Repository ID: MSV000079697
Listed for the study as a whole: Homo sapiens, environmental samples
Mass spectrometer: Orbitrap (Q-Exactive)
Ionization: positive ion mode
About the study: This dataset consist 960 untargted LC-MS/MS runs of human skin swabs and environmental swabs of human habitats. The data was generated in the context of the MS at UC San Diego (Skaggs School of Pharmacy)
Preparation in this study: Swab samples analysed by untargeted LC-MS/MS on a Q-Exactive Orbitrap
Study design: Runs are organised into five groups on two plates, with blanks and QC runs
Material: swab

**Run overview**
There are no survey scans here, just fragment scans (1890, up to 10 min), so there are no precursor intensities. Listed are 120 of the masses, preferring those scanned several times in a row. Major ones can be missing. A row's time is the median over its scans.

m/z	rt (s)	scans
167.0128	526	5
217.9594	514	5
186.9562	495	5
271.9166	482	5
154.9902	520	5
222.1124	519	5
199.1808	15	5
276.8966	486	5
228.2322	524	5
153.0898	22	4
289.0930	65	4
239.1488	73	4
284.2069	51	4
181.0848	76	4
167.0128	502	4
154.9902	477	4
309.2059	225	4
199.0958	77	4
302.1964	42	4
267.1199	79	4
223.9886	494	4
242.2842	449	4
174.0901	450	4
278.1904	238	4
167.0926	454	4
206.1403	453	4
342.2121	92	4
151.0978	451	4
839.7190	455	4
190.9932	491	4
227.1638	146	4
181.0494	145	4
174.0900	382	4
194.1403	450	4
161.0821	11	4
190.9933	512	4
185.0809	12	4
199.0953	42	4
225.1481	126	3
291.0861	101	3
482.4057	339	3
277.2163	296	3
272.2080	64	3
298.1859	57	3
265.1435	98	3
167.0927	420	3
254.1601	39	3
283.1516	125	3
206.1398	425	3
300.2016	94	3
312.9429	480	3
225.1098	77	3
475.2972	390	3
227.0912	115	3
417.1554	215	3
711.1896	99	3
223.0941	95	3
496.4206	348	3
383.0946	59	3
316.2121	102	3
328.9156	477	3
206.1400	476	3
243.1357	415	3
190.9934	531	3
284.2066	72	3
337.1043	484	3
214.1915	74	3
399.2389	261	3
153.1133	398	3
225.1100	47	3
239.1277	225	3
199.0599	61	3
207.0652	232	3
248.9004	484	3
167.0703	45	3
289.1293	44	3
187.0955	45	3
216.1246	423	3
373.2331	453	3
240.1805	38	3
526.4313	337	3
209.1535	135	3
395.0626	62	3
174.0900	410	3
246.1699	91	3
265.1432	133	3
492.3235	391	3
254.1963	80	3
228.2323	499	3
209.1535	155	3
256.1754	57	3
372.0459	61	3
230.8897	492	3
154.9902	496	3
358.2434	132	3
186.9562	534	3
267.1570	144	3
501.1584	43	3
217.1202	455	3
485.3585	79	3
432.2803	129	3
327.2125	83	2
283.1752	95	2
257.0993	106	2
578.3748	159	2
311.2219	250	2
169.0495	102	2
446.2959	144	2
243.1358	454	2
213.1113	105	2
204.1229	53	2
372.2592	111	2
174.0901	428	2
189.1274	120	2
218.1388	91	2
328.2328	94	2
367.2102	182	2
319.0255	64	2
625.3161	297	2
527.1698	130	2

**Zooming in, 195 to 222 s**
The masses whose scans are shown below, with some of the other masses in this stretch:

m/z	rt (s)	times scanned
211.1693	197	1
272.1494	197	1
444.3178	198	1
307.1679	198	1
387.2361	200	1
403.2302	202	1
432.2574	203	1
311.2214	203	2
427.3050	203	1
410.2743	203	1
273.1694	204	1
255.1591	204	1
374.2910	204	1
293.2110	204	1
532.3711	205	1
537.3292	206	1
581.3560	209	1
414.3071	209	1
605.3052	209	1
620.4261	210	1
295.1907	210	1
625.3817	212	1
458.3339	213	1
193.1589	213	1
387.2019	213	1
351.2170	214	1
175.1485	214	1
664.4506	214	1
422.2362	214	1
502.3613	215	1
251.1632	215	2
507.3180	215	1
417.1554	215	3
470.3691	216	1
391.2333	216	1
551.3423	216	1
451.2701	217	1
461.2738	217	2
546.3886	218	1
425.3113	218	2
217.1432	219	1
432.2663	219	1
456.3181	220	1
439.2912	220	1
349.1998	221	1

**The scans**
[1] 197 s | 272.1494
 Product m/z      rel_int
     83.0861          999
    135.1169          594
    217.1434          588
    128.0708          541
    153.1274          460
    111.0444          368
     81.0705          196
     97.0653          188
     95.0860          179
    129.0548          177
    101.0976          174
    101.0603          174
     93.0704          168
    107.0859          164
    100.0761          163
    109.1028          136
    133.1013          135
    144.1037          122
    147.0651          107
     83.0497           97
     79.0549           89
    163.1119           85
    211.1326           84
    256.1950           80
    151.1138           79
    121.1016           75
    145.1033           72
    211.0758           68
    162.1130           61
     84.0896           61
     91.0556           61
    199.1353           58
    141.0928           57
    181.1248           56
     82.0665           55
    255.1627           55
Best ion formula, uncertain: C13H22NO5+. Confidence 0.82.
Peak formulas, by exact mass:
217.1434: C11H21O4+
211.1326: C12H19O3+
163.1119: C11H15O+
162.1130: C7H16NO3+
153.1274: C10H17O+
147.0651: C6H11O4+
135.1169: C10H15+
129.0548: C6H9O3+
128.0708: C6H10NO2+
121.1016: C9H13+
111.0444: C6H7O2+
107.0859: C8H11+
101.0603: C5H9O2+
100.0761: C5H10NO+
97.0653: C6H9O+
95.0860: C7H11+
93.0704: C7H9+
83.0861: C6H11+
83.0497: C5H7O+
81.0705: C6H9+
79.0549: C6H7+

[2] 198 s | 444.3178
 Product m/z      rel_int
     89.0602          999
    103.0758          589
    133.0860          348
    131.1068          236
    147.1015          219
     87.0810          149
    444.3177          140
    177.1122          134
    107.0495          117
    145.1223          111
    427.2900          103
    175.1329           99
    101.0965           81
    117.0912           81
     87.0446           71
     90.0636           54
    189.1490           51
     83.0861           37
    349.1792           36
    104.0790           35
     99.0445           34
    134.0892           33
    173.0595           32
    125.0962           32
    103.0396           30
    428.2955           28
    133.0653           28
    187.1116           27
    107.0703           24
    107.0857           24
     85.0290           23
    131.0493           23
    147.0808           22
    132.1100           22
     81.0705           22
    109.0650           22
Likely formula C20H42O9 ([M+NH4]+, ion C20H46NO9+). Confidence 0.82. Class: Organooxygen compounds.
Peak formulas, by exact mass:
444.3177: precursor
427.2900: C20H43O9+
189.1490: C10H21O3+
177.1122: C8H17O4+
175.1329: C9H19O3+
147.1015: C7H15O3+
145.1223: C8H17O2+
131.1068: C7H15O2+
117.0912: C6H13O2+
107.0495: C7H7O+
103.0758: C5H11O2+
101.0965: C6H13O+
89.0602: C4H9O2+
87.0810: C5H11O+
87.0446: C4H7O2+

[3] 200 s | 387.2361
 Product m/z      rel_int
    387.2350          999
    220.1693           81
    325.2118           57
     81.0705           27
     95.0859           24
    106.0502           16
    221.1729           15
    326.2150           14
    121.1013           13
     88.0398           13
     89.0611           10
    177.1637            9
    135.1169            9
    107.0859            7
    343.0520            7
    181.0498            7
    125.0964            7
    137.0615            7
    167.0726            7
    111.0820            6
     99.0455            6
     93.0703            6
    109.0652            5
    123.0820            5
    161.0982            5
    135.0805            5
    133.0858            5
Small ions: 135.1169 C10H15+, 125.0964 C8H13O+, 121.1013 C9H13+, 109.0652 C7H9O+, 107.0859 C8H11+, 106.0502 C3H8NO3+, 95.0859 C7H11+, 93.0703 C7H9+, 88.0398 C3H6NO2+, 81.0705 C6H9+.

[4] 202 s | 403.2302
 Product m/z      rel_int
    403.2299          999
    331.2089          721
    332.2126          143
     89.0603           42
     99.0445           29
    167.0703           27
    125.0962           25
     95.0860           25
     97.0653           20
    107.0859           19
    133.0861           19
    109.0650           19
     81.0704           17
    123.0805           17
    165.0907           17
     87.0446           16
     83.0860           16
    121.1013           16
Likely formula C18H36O8 ([M+Na]+, ion C18H36NaO8+). A better scan would help confirm this. Confidence 0.88.
Chance of each structure for C18H36O8 [M+Na]+:
CCC(C)COCCOCCOCCOCCOCCOCCC(=O)O, p=27%
CCCCCOCCOCCOCCOCCOCCOCCC(=O)O, p=24%
none of these, p=49%
Peak formulas, by exact mass:
403.2299: precursor
331.2089: C15H32NaO6+
89.0603: C4H9O2+

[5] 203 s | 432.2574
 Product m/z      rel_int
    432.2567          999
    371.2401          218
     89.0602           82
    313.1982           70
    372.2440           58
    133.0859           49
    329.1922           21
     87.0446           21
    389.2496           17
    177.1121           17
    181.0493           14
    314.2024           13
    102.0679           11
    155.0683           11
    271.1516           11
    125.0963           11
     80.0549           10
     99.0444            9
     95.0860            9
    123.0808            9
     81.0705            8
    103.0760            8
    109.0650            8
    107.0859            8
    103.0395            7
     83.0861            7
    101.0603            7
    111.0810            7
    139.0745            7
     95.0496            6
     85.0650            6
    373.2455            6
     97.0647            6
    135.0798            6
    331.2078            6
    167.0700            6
Small ions: 89.0602 C4H9O2+, 87.0446 C4H7O2+. Commonly read as 89.0602 (polyethylene glycol unit), though other structures fit.

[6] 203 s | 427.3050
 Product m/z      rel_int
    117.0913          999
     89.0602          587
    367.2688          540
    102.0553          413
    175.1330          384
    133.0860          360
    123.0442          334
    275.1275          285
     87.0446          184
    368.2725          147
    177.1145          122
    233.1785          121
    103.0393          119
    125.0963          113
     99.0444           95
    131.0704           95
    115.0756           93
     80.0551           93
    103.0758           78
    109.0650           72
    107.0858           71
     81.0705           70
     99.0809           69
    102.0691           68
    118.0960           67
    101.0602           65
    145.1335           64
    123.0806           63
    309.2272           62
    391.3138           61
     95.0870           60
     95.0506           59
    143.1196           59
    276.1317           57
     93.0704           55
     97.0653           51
Small ions: 125.0963 C8H13O+, 123.0806 C8H11O+, 123.0442 C7H7O2+, 117.0913 C6H13O2+, 115.0756 C6H11O2+, 109.0650 C7H9O+, 107.0858 C8H11+, 103.0758 C5H11O2+, 103.0393 C4H7O3+, 102.0553 C4H8NO2+, 101.0602 C5H9O2+, 99.0809 C6H11O+, 99.0444 C5H7O2+, 97.0653 C6H9O+, 93.0704 C7H9+, 89.0602 C4H9O2+, 87.0446 C4H7O2+, 81.0705 C6H9+. Commonly read as 89.0602 (polyethylene glycol unit), though other structures fit.

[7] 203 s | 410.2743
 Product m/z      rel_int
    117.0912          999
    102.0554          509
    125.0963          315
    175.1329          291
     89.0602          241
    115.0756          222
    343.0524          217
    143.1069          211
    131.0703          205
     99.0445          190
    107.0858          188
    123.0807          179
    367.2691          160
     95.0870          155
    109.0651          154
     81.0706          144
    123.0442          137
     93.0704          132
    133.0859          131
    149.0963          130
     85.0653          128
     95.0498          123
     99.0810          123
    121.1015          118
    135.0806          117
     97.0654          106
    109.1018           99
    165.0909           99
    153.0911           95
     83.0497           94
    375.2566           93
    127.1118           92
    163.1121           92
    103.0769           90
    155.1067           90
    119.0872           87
Best ion formula, uncertain: C19H40NO8+. Confidence 0.60.
Peak formulas, by exact mass:
367.2691: C18H39O7+
175.1329: C9H19O3+
165.0909: C10H13O2+
163.1121: C11H15O+
155.1067: C9H15O2+
153.0911: C9H13O2+
149.0963: C10H13O+
143.1069: C8H15O2+
135.0806: C9H11O+
131.0703: C6H11O3+
127.1118: C8H15O+
125.0963: C8H13O+
123.0807: C8H11O+
123.0442: C7H7O2+
121.1015: C9H13+
117.0912: C6H13O2+
115.0756: C6H11O2+
109.1018: C8H13+
109.0651: C7H9O+
107.0858: C8H11+
102.0554: C4H8NO2+
99.0810: C6H11O+
99.0445: C5H7O2+
97.0654: C6H9O+
95.0498: C6H7O+
93.0704: C7H9+
89.0602: C4H9O2+
85.0653: C5H9O+
83.0497: C5H7O+
81.0706: C6H9+

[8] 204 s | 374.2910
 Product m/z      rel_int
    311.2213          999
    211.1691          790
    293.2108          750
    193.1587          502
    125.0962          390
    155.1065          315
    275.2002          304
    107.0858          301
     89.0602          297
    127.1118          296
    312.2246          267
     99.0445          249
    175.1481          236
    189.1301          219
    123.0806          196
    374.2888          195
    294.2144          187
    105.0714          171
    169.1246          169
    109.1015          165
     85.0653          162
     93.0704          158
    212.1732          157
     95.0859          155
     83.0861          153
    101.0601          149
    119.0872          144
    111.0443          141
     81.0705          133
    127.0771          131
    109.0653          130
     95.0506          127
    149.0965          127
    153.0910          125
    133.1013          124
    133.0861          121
Best ion formula, uncertain: C20H40NO5+. A better scan would help confirm this. Confidence 0.88.
Peak formulas, by exact mass:
374.2888: precursor
311.2213: C18H31O4+
293.2108: C18H29O3+
275.2002: C18H27O2+
211.1691: C13H23O2+
193.1587: C13H21O+
175.1481: C13H19+
155.1065: C9H15O2+
153.0910: C9H13O2+
149.0965: C10H13O+
127.1118: C8H15O+
125.0962: C8H13O+
123.0806: C8H11O+
111.0443: C6H7O2+
109.1015: C8H13+
109.0653: C7H9O+
107.0858: C8H11+
101.0601: C5H9O2+
99.0445: C5H7O2+
95.0859: C7H11+
93.0704: C7H9+
85.0653: C5H9O+
83.0861: C6H11+
81.0705: C6H9+

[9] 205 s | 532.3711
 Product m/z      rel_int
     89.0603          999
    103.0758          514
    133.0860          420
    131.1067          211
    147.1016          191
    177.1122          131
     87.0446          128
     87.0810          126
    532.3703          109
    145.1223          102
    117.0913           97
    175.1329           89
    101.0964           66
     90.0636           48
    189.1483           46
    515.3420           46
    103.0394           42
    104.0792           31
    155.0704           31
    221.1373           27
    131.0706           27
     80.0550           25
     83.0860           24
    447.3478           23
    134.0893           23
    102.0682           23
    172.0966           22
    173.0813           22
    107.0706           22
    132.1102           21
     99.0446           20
Best ion formula, uncertain: C24H54NO11+. A better scan would help confirm this. Confidence 0.76.
Peak formulas, by exact mass:
532.3703: precursor
515.3420: C24H51O11+
189.1483: C10H21O3+
177.1122: C8H17O4+
175.1329: C9H19O3+
147.1016: C7H15O3+
145.1223: C8H17O2+
131.1067: C7H15O2+
117.0913: C6H13O2+
103.0758: C5H11O2+
103.0394: C4H7O3+
101.0964: C6H13O+
89.0603: C4H9O2+
87.0810: C5H11O+
87.0446: C4H7O2+

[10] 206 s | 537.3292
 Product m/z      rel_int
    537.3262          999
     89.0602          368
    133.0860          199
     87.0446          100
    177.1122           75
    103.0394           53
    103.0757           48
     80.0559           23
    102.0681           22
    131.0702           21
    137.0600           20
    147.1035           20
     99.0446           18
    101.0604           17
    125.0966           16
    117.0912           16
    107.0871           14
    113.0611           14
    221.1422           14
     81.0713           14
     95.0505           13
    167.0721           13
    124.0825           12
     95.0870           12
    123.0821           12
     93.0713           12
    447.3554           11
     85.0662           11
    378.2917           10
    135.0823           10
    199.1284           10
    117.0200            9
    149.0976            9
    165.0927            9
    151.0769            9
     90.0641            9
Small ions: 103.0757 C5H11O2+, 103.0394 C4H7O3+, 89.0602 C4H9O2+, 87.0446 C4H7O2+. Commonly read as 89.0602 (polyethylene glycol unit), though other structures fit.

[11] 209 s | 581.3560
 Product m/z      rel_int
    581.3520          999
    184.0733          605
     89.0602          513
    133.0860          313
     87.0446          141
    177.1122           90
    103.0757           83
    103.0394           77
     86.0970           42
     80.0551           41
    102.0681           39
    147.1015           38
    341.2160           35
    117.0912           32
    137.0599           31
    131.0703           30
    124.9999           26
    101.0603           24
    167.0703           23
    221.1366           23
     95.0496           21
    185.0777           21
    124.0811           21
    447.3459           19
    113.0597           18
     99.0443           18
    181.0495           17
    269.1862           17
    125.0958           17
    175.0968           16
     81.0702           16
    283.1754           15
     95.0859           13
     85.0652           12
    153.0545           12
Small ions: 117.0912 C6H13O2+, 103.0757 C5H11O2+, 103.0394 C4H7O3+, 89.0602 C4H9O2+, 87.0446 C4H7O2+, 86.0970 C5H12N+. Commonly read as 89.0602 (polyethylene glycol unit), though other structures fit.

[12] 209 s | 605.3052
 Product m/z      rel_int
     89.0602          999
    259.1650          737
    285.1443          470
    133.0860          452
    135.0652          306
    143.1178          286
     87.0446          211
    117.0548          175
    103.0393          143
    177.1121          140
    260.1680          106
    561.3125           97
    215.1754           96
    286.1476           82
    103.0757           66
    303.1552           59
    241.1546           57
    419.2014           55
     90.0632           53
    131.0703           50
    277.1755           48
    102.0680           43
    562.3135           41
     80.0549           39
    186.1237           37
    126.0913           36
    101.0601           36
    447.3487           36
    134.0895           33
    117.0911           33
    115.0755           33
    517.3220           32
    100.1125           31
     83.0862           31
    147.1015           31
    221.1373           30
Small ions: 117.0548 C5H9O3+, 103.0757 C5H11O2+, 103.0393 C4H7O3+, 89.0602 C4H9O2+, 87.0446 C4H7O2+. Commonly read as 89.0602 (polyethylene glycol unit), though other structures fit.

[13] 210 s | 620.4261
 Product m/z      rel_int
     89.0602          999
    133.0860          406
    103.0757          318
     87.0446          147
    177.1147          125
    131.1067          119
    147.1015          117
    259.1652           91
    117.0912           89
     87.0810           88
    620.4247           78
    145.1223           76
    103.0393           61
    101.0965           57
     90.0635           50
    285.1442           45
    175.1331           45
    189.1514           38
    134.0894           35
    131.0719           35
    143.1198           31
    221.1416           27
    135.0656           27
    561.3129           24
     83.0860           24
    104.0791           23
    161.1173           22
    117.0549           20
Small ions: 117.0912 C6H13O2+, 103.0757 C5H11O2+, 103.0393 C4H7O3+, 101.0965 C6H13O+, 89.0602 C4H9O2+, 87.0810 C5H11O+, 87.0446 C4H7O2+. Commonly read as 89.0602 (polyethylene glycol unit), though other structures fit. Ranked ion formulas (unconfirmed): C34H58N3O7+, score 0.39.

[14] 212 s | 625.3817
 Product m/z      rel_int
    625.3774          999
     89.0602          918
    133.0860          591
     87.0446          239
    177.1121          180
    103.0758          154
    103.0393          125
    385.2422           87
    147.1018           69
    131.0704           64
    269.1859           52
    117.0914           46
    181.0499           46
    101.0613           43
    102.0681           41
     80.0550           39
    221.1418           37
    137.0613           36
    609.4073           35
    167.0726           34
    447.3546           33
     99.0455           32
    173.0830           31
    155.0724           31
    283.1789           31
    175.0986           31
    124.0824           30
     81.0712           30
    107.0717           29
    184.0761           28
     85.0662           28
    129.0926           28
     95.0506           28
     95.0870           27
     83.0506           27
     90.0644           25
Small ions: 147.1018 C7H15O3+, 117.0914 C6H13O2+, 103.0758 C5H11O2+, 103.0393 C4H7O3+, 89.0602 C4H9O2+, 87.0446 C4H7O2+. Commonly read as 89.0602 (polyethylene glycol unit), though other structures fit.

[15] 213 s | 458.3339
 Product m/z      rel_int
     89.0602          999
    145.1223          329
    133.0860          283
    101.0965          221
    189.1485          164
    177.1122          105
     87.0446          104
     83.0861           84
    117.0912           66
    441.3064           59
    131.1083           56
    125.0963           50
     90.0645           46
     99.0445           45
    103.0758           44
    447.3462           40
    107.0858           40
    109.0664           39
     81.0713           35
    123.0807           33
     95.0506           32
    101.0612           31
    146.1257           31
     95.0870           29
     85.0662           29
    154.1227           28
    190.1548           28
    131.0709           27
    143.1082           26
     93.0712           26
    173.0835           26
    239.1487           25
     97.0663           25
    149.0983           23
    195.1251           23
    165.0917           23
Best ion formula, uncertain: C21H48NO9+. Confidence 0.68.
Peak formulas, by exact mass:
441.3064: C21H45O9+
189.1485: C10H21O3+
177.1122: C8H17O4+
145.1223: C8H17O2+
125.0963: C8H13O+
117.0912: C6H13O2+
103.0758: C5H11O2+
101.0965: C6H13O+
99.0445: C5H7O2+
89.0602: C4H9O2+
87.0446: C4H7O2+
83.0861: C6H11+

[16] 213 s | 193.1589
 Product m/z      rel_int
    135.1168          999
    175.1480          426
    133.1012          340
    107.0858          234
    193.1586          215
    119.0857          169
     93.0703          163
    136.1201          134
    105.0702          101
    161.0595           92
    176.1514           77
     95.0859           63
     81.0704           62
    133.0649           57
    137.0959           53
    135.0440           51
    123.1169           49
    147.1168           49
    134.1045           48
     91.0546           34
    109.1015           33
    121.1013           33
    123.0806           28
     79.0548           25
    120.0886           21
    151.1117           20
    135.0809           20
Likely formula C13H20O ([M+H]+, ion C13H21O+). Confidence 0.80.
Chance of each structure for C13H20O [M+H]+:
Ionone, CC(=O)C=CC1C(C)=CCCC1(C)C, p=10%
1-(3-methyl-6-prop-1-en-2-ylcyclohex-2-en-1-yl)propan-2-one, C=C(C)C1CCC(C)=CC1CC(C)=O, p=5%
pseudoionone, CC(=O)C=CC=C(C)CCC=C(C)C, p=4%
none of these, p=81%
Peak formulas, by exact mass:
193.1586: precursor
175.1480: C13H19+
147.1168: C11H15+
137.0959: C9H13O+
135.1168: C10H15+
123.1169: C9H15+
119.0857: C9H11+
107.0858: C8H11+
105.0702: C8H9+
95.0859: C7H11+
93.0703: C7H9+
81.0704: C6H9+

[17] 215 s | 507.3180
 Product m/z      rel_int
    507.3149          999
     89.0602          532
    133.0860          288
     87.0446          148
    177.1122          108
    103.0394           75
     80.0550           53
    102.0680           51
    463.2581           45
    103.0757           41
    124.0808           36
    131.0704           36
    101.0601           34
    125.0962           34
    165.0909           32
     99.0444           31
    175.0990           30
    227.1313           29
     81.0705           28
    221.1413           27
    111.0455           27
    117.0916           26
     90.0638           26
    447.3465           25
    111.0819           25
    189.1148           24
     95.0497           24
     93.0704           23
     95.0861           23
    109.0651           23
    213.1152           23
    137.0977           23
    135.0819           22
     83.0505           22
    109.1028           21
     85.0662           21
Small ions: 131.0704 C6H11O3+, 103.0757 C5H11O2+, 103.0394 C4H7O3+, 101.0601 C5H9O2+, 99.0444 C5H7O2+, 89.0602 C4H9O2+, 87.0446 C4H7O2+, 81.0705 C6H9+. Commonly read as 89.0602 (polyethylene glycol unit), though other structures fit. Ranked ion formulas (unconfirmed): C26H43N4O6+, score 0.11.

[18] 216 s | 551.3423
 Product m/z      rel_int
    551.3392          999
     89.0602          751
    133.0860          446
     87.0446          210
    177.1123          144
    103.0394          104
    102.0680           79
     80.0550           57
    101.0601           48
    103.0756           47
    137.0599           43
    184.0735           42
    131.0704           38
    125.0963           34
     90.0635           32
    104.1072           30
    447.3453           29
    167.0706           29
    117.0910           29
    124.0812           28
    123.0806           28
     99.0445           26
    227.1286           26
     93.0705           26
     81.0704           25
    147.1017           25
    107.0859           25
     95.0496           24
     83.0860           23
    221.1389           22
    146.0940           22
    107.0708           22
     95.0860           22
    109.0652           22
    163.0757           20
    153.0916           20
Ranked ion formulas (unconfirmed): C27H51O11+, score 0.72. If right, neutral C27H50O11, [M+H]+. If C27H51O11+: fragments: 177.1123 C8H17O4+, 137.0599 C8H9O2+, 131.0704 C6H11O3+, 125.0963 C8H13O+, 103.0756 C5H11O2+, 103.0394 C4H7O3+, 101.0601 C5H9O2+, 89.0602 C4H9O2+, 87.0446 C4H7O2+.

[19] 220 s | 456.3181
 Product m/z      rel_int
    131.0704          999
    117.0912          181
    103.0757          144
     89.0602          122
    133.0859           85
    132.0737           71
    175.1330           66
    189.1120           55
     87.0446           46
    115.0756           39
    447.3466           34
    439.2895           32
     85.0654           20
Likely formula C21H42O9 ([M+NH4]+, ion C21H46NO9+). A better scan would help confirm this. Confidence 0.78.
Chance of each structure for C21H42O9 [M+NH4]+:
CC(O)COC(C)COC(C)COC(C)COC(C)COC(C)COC(C)C(=O)O (in silico), p=13%
CC(O)COC(C)COC(C)COC(C)COC(C)COC(C)COCCC(=O)O, p=6%
none of these, p=81%
Peak formulas, by exact mass:
189.1120: C9H17O4+
175.1330: C9H19O3+
131.0704: C6H11O3+
117.0912: C6H13O2+
103.0757: C5H11O2+
89.0602: C4H9O2+
87.0446: C4H7O2+

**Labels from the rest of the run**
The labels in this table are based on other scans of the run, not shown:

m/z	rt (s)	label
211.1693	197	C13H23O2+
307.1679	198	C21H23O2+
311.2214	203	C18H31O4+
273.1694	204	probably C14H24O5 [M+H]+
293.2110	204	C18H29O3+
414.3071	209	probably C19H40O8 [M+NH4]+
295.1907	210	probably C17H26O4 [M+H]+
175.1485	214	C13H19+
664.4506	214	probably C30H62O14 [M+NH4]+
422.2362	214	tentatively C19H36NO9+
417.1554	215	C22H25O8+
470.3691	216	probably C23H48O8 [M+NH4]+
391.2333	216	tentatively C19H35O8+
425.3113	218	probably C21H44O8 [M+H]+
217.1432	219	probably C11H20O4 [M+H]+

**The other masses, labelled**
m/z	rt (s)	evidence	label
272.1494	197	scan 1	tentatively C13H22NO5+
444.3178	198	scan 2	probably C20H42O9 [M+NH4]+, in a PEG-type series, so probably a contaminant
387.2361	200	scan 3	unassigned
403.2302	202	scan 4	probably C18H36O8 [M+Na]+
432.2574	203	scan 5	unassigned
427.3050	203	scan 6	unassigned
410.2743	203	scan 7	tentatively C19H40NO8+
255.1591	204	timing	probably [M+H-H2O]+ of the molecule that gives 273.1694 (C14H24O5)
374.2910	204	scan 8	tentatively C20H40NO5+
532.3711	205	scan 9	tentatively C24H54NO11+, in a PEG-type series, so probably a contaminant
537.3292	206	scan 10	unassigned
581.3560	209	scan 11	unassigned
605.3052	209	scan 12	unassigned
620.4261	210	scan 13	unassigned
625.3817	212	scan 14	unassigned
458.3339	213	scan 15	tentatively C21H48NO9+
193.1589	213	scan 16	probably C13H20O [M+H]+
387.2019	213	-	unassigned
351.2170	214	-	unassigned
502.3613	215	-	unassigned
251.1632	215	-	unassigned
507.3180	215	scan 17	unassigned
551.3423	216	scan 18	unassigned
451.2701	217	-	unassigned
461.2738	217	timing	probably [M+Na]+ of the molecule that gives 456.3181 (C21H42O9)
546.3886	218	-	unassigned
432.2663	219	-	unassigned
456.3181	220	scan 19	probably C21H42O9 [M+NH4]+
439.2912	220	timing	probably [M+H]+ of the molecule that gives 456.3181 (C21H42O9)
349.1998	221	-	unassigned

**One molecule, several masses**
- At 204 s, 2 masses probably come from one molecule, C14H24O5: 273.1694 [M+H]+ and 255.1591 [M+H-H2O]+.
- At 220 s, 3 masses probably come from one molecule, C21H42O9: 456.3181 [M+NH4]+, 439.2912 [M+H]+ and 461.2738 [M+Na]+.